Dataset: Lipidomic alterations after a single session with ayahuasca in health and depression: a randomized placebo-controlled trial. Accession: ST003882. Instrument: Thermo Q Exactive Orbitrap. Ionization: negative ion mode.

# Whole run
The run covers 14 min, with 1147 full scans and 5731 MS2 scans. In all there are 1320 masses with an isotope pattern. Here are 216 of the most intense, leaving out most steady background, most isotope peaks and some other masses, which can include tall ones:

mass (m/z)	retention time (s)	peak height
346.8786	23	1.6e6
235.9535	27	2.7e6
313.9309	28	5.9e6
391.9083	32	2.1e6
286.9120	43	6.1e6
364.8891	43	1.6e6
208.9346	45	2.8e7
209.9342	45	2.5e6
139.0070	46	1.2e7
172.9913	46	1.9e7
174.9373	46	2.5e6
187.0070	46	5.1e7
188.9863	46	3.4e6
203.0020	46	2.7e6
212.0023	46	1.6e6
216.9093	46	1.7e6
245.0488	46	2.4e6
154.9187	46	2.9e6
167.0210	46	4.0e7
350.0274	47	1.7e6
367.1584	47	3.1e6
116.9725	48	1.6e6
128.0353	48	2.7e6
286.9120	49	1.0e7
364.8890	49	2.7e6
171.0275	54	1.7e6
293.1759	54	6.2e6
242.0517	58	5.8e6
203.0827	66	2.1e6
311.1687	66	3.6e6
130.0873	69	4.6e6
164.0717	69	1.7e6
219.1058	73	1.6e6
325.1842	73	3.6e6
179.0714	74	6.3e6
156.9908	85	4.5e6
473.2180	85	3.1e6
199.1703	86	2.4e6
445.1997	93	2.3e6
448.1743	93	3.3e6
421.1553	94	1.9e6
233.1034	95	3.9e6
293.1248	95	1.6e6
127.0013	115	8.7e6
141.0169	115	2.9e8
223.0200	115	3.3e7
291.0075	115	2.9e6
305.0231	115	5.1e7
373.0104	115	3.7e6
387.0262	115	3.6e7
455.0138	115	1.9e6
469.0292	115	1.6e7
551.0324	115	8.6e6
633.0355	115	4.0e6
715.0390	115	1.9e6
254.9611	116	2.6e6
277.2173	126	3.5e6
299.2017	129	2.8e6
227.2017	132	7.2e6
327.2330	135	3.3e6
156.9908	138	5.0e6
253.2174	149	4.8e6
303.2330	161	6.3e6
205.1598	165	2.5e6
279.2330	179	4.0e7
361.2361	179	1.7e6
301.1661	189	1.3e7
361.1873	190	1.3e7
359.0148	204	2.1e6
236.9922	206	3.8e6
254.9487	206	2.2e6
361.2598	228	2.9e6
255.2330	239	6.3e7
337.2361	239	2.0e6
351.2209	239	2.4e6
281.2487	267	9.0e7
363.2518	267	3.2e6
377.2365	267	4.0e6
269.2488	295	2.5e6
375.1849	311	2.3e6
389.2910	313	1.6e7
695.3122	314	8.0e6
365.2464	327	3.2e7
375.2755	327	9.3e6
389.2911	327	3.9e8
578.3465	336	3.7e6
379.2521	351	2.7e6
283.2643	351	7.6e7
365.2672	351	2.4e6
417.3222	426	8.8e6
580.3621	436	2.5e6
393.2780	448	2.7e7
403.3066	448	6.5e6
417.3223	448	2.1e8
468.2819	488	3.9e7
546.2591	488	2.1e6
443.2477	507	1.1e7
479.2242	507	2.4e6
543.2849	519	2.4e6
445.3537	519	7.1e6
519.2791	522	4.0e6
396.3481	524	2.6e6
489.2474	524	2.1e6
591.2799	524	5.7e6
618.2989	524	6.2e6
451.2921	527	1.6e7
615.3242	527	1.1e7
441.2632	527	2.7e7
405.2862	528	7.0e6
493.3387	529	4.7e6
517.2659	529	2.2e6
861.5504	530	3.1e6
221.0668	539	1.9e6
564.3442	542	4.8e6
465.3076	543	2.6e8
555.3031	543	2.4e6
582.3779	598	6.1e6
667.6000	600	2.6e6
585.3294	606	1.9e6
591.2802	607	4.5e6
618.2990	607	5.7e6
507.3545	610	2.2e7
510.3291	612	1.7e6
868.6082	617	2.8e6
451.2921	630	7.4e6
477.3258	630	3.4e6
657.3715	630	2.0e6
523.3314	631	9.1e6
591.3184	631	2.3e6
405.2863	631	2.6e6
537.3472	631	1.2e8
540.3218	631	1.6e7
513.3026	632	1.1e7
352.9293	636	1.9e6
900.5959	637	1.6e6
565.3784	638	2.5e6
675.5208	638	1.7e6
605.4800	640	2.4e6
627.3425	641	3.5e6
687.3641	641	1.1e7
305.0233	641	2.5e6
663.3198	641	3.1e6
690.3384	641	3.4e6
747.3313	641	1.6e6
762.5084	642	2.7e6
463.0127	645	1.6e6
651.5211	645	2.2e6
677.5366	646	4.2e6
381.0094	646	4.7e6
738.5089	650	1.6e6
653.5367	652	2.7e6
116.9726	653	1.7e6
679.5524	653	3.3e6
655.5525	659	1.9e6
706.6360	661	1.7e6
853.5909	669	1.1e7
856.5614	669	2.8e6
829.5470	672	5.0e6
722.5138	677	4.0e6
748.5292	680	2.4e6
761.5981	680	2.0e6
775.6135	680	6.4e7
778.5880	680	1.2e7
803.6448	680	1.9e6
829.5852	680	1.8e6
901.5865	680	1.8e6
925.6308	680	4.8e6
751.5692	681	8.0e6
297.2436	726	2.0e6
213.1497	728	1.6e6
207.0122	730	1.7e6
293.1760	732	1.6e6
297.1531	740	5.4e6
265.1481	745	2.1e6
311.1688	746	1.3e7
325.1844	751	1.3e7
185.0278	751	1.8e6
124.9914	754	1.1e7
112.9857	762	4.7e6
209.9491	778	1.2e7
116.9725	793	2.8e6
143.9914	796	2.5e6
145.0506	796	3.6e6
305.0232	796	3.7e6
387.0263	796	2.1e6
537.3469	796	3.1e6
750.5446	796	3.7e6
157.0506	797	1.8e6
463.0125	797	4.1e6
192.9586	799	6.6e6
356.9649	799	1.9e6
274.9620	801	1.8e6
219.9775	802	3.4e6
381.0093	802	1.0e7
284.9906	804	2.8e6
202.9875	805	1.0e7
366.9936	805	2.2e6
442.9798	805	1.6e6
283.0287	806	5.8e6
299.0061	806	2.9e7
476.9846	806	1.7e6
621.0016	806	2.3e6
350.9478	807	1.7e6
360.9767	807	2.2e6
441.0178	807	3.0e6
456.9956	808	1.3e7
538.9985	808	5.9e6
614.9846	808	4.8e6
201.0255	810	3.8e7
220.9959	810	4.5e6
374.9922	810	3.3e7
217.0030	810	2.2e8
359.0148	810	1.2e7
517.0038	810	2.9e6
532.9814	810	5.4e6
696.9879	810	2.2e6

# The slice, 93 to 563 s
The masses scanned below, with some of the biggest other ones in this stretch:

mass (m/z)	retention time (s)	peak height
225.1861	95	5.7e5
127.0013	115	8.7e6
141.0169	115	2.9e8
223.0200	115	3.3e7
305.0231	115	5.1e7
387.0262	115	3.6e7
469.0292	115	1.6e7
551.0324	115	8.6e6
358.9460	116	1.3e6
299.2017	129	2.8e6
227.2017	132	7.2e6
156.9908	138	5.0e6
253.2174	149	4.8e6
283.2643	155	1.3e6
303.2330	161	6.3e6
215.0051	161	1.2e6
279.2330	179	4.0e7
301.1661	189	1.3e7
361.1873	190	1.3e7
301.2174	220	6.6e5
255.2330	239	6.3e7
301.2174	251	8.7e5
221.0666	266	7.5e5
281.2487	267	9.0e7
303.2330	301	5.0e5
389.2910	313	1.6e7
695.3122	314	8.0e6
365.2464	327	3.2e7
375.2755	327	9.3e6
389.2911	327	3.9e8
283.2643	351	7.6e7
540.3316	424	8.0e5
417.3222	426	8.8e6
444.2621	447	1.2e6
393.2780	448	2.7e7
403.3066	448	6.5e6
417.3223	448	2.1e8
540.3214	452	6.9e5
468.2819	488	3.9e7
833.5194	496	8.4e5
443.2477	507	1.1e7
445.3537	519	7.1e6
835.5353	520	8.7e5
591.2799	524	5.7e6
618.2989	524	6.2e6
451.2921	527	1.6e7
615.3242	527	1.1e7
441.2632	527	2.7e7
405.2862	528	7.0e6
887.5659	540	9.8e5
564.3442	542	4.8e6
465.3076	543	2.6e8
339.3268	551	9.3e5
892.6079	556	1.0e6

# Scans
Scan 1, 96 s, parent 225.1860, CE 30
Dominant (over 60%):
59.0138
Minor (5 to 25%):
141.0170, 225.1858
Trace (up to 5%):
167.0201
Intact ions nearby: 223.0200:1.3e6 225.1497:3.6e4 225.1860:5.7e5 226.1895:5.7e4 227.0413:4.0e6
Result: The ion is C14H25O2-. Estimated probability 0.93.
Structure candidates for C14H26O2 [M-H]-, most likely first: 7E-Dodecenyl acetate, CCCCC=CCCCCCCOC(C)=O (0.25); other (0.75)
Peak formulas, by exact mass: 59.0138 C2H3O2-; 225.1858 C14H25O2- (precursor)

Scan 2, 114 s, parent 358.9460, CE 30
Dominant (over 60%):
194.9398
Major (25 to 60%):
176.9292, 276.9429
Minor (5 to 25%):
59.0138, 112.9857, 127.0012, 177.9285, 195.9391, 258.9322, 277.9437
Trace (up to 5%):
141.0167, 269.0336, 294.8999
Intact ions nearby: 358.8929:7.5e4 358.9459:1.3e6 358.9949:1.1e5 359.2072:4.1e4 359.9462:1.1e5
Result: Likely inorganic or metal-containing ion. Estimated probability 0.80.

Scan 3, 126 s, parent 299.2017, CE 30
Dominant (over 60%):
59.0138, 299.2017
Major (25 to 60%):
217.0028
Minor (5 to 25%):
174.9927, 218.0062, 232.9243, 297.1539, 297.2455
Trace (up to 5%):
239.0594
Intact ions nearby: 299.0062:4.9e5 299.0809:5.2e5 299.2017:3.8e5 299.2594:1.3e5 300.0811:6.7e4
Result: C20H27O2-; most likely C20H28O2 as [M-H]-. No structure assigned. Estimated probability 0.84. The spectrum may be mixed.
Structure candidates for C20H28O2 [M-H]-, most likely first: dehydroabietic acid, CC(C)c1ccc2c(c1)CCC1C(C)(C(=O)O)CCCC21C (0.47); other (0.53)
Peak formulas, by exact mass: 59.0138 C2H3O2-; 299.2017 C20H27O2- (precursor)

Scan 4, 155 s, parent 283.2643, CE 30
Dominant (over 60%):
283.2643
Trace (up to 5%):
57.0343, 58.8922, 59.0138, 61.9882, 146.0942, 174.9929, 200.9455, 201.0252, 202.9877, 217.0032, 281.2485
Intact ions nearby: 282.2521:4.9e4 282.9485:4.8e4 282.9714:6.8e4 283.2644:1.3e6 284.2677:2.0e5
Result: The ion is C18H35O2-.

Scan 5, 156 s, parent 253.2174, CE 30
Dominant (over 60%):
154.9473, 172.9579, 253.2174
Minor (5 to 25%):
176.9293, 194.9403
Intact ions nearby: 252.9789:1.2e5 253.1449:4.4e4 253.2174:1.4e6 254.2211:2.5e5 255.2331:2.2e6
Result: Best ion formula, uncertain: C16H29O2-. Some main peaks are unassigned, so the spectrum may be mixed.

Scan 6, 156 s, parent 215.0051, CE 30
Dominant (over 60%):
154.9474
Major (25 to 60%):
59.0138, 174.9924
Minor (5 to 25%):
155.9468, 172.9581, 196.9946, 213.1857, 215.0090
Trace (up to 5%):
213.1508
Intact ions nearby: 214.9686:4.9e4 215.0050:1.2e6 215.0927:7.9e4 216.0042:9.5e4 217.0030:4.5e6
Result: Mass differences fit C3H6 to 172.9581. Formula candidates: C5H11O5S2-, score 0.60. The first would be C5H12O5S2 as [M-H]-. Under C5H11O5S2-: fragment formulas: 196.9946 C5H9O4S2-, 172.9581 C2H5O5S2-, 154.9474 C2H3O4S2-, 59.0138 C2H3O2-.

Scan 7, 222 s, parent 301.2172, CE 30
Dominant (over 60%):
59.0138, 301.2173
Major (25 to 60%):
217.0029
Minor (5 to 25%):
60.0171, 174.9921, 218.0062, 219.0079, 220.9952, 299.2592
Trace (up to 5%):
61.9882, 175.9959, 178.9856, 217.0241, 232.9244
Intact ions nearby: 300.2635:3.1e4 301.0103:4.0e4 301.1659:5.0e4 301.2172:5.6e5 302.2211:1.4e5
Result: Best ion formula, uncertain: C20H29O2-.

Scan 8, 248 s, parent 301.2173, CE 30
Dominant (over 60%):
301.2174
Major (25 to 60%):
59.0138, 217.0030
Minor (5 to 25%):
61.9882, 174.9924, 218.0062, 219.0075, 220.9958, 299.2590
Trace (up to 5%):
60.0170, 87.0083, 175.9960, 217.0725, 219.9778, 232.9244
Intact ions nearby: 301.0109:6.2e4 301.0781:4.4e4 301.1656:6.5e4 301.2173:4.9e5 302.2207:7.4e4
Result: Best ion formula, uncertain: C20H29O2-.

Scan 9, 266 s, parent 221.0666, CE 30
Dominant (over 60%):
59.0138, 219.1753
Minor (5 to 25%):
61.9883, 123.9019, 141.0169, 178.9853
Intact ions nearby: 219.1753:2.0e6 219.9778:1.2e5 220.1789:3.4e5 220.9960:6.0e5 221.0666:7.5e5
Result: Mass differences fit C6H10O5 to 59.0138. Low-mass fragments fit 59.0138 C2H3O2-.

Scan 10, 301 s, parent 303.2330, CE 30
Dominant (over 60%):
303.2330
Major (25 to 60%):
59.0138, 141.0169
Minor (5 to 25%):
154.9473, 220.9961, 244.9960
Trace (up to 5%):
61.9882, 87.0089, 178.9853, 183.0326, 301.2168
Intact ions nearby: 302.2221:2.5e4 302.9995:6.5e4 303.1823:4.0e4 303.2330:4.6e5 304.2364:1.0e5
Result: Probably FA 20:4, C20H32O2, as [M-H]-.

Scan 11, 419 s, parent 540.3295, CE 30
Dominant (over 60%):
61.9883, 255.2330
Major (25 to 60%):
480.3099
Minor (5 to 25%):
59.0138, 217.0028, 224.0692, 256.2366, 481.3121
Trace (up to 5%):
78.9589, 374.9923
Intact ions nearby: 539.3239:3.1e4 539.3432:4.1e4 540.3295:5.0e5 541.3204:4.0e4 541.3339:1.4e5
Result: lysophosphatidylcholine; LPC 16:0; C24H50NO7P; [M+HCOO]-.
Peak formulas, by exact mass: 59.0138 C2H3O2-; 224.0692 C7H15NO5P-; 255.2330 C16H31O2-; 480.3099 C23H47NO7P- (loss of C2H4O2)

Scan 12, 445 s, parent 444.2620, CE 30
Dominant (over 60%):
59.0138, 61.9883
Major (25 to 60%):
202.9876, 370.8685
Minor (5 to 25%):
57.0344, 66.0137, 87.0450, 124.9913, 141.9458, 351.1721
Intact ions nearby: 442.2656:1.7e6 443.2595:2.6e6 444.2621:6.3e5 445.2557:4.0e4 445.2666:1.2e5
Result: Low-mass fragments fit 87.0450 C4H7O2-, 59.0138 C2H3O2-, 57.0344 C3H5O-.

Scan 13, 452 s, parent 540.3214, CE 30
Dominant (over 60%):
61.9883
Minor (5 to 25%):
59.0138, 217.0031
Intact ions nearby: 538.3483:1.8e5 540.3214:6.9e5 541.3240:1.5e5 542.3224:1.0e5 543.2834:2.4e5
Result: The ion is best explained as C25H50NO9S-.
Peak formulas, by exact mass: 59.0138 C2H3O2-; 217.0031 C4H9O8S-

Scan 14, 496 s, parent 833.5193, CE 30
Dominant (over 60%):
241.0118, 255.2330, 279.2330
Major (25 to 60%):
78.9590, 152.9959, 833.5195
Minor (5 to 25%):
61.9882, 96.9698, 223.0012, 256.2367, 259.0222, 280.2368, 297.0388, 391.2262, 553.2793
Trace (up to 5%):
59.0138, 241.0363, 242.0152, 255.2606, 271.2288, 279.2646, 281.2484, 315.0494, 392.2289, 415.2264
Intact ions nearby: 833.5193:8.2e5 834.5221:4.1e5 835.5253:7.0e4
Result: The fragments point to phosphatidylinositol: PI 16:0_18:2, C43H79O13P, [M-H]-.
Peak formulas, by exact mass: 78.9590 O3P-; 96.9698 H2O4P-; 152.9959 C3H6O5P-; 223.0012 C6H8O7P-; 241.0118 C6H10O8P-; 255.2330 C16H31O2-; 259.0222 C6H12O9P-; 279.2330 C18H31O2-; 281.2484 C18H33O2-; 297.0388 C9H14O9P-; 391.2262 C19H36O6P-; 415.2264 C21H36O6P-; 553.2793 C25H46O11P-; 833.5195 C43H78O13P- (precursor)

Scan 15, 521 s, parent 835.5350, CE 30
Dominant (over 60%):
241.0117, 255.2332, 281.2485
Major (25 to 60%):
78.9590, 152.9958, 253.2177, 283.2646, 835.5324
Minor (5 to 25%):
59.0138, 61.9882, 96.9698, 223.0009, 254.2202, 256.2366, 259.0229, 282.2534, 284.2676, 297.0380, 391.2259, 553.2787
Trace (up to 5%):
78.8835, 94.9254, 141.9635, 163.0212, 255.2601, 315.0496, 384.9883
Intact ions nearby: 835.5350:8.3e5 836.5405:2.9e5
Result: Level 3: PI 16:0_18:1 | C43H81O13P | [M-H]-.
Peak formulas, by exact mass: 59.0138 C2H3O2-; 78.9590 O3P-; 96.9698 H2O4P-; 152.9958 C3H6O5P-; 223.0009 C6H8O7P-; 241.0117 C6H10O8P-; 253.2177 C16H29O2-; 255.2332 C16H31O2-; 259.0229 C6H12O9P-; 281.2485 C18H33O2-; 283.2646 C18H35O2-; 297.0380 C9H14O9P-; 315.0496 C9H16O10P-; 391.2259 C19H36O6P-; 553.2787 C25H46O11P-; 835.5324 C43H80O13P- (precursor)

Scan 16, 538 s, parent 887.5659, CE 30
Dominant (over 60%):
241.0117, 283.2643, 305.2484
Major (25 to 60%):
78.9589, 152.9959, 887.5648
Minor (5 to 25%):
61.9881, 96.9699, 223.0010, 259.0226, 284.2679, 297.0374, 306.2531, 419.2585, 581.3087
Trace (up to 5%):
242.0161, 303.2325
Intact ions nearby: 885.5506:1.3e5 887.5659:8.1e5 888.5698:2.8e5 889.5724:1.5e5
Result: PI 18:0_20:3, C47H85O13P, [M-H]-; phosphatidylinositol by its class-specific fragments. Double-bond positions are not determined.
Peak formulas, by exact mass: 78.9589 O3P-; 96.9699 H2O4P-; 152.9959 C3H6O5P-; 223.0010 C6H8O7P-; 241.0117 C6H10O8P-; 259.0226 C6H12O9P-; 283.2643 C18H35O2-; 297.0374 C9H14O9P-; 305.2484 C20H33O2-; 419.2585 C28H35O3-; 581.3087 C27H50O11P-; 887.5648 C47H84O13P- (precursor)

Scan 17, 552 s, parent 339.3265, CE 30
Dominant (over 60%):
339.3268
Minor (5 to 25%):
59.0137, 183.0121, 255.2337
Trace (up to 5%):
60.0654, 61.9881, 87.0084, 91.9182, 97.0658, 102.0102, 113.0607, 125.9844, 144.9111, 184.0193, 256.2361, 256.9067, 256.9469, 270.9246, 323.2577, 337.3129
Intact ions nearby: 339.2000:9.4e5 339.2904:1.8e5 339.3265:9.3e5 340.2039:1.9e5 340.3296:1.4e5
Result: Low-mass fragments fit 113.0607 C6H9O2-, 97.0658 C6H9O-, 87.0084 C3H3O3-, 59.0137 C2H3O2-. The spectrum may be mixed.

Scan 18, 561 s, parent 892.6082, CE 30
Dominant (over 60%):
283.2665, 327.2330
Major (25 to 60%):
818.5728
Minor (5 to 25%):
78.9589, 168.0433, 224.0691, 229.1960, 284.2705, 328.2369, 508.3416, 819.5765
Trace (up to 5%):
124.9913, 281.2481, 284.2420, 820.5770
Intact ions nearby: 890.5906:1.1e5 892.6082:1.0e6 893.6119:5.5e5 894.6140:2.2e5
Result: Lipid PC 40:6 (C48H84NO8P, [M+CH3COO]-), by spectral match.
Peak formulas, by exact mass: 224.0691 C7H15NO5P-; 229.1960 C17H25-; 327.2330 C22H31O2-; 818.5728 C47H81NO8P- (loss of C3H6O2); 819.5765 C47H82NO8P-•

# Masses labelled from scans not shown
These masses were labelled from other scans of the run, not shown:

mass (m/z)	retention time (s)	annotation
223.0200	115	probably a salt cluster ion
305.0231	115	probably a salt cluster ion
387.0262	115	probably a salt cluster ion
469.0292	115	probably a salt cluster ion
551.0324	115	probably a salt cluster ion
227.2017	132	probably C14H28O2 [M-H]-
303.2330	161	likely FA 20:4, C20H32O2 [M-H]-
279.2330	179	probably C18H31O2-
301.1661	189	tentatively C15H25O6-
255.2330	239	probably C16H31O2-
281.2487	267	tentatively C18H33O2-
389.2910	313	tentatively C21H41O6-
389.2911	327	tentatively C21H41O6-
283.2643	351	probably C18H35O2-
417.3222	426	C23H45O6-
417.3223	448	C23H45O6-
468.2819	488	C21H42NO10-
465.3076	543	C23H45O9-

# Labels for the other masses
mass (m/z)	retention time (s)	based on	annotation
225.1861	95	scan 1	C14H25O2-
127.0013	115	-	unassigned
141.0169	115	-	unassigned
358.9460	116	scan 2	probably an inorganic or metal-containing ion
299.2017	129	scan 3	probably C20H28O2 [M-H]- (the spectrum may be mixed)
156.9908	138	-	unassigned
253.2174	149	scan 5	tentatively C16H29O2- (the spectrum may be mixed)
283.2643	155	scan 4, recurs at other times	probably C18H35O2- (perhaps background, or a peak's tail)
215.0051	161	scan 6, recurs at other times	unassigned (perhaps background, or a peak's tail)
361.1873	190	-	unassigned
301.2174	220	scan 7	tentatively C20H29O2-
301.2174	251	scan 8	tentatively C20H29O2-
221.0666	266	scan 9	unassigned
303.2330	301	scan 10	likely FA 20:4, C20H32O2 [M-H]-
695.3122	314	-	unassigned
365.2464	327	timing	probably [M+Cl]- of the molecule that gives 389.2911 (tentatively C19H38O4)
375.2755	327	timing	probably [M+HCOO]- of the molecule that gives 389.2911 (tentatively C19H38O4)
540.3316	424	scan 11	LPC 16:0, C24H50NO7P [M+HCOO]-
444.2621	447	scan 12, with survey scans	probably an isotope peak of 441.2630
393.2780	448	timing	probably [M+Cl]- of the molecule that gives 417.3223 (C21H42O4)
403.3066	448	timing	probably [M+HCOO]- of the molecule that gives 417.3223 (C21H42O4)
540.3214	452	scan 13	C25H50NO9S-
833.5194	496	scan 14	PI 16:0_18:2, C43H79O13P [M-H]-
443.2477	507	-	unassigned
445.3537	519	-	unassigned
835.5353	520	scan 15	PI 16:0_18:1, C43H81O13P [M-H]-
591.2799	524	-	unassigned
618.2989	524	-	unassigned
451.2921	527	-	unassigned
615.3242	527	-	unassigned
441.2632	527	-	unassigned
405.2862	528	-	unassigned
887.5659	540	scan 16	PI 18:0_20:3, C47H85O13P [M-H]-
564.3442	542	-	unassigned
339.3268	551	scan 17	unassigned
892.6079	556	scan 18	putatively PC 40:6, C48H84NO8P [M+CH3COO]-

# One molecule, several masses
- At 327 s, 3 masses probably come from one molecule, C19H38O4: 389.2911 [M+CH3COO]-, 375.2755 [M+HCOO]- and 365.2464 [M+Cl]-.
- At 448 s, 3 masses probably come from one molecule, C21H42O4: 417.3223 [M+CH3COO]-, 403.3066 [M+HCOO]- and 393.2780 [M+Cl]-.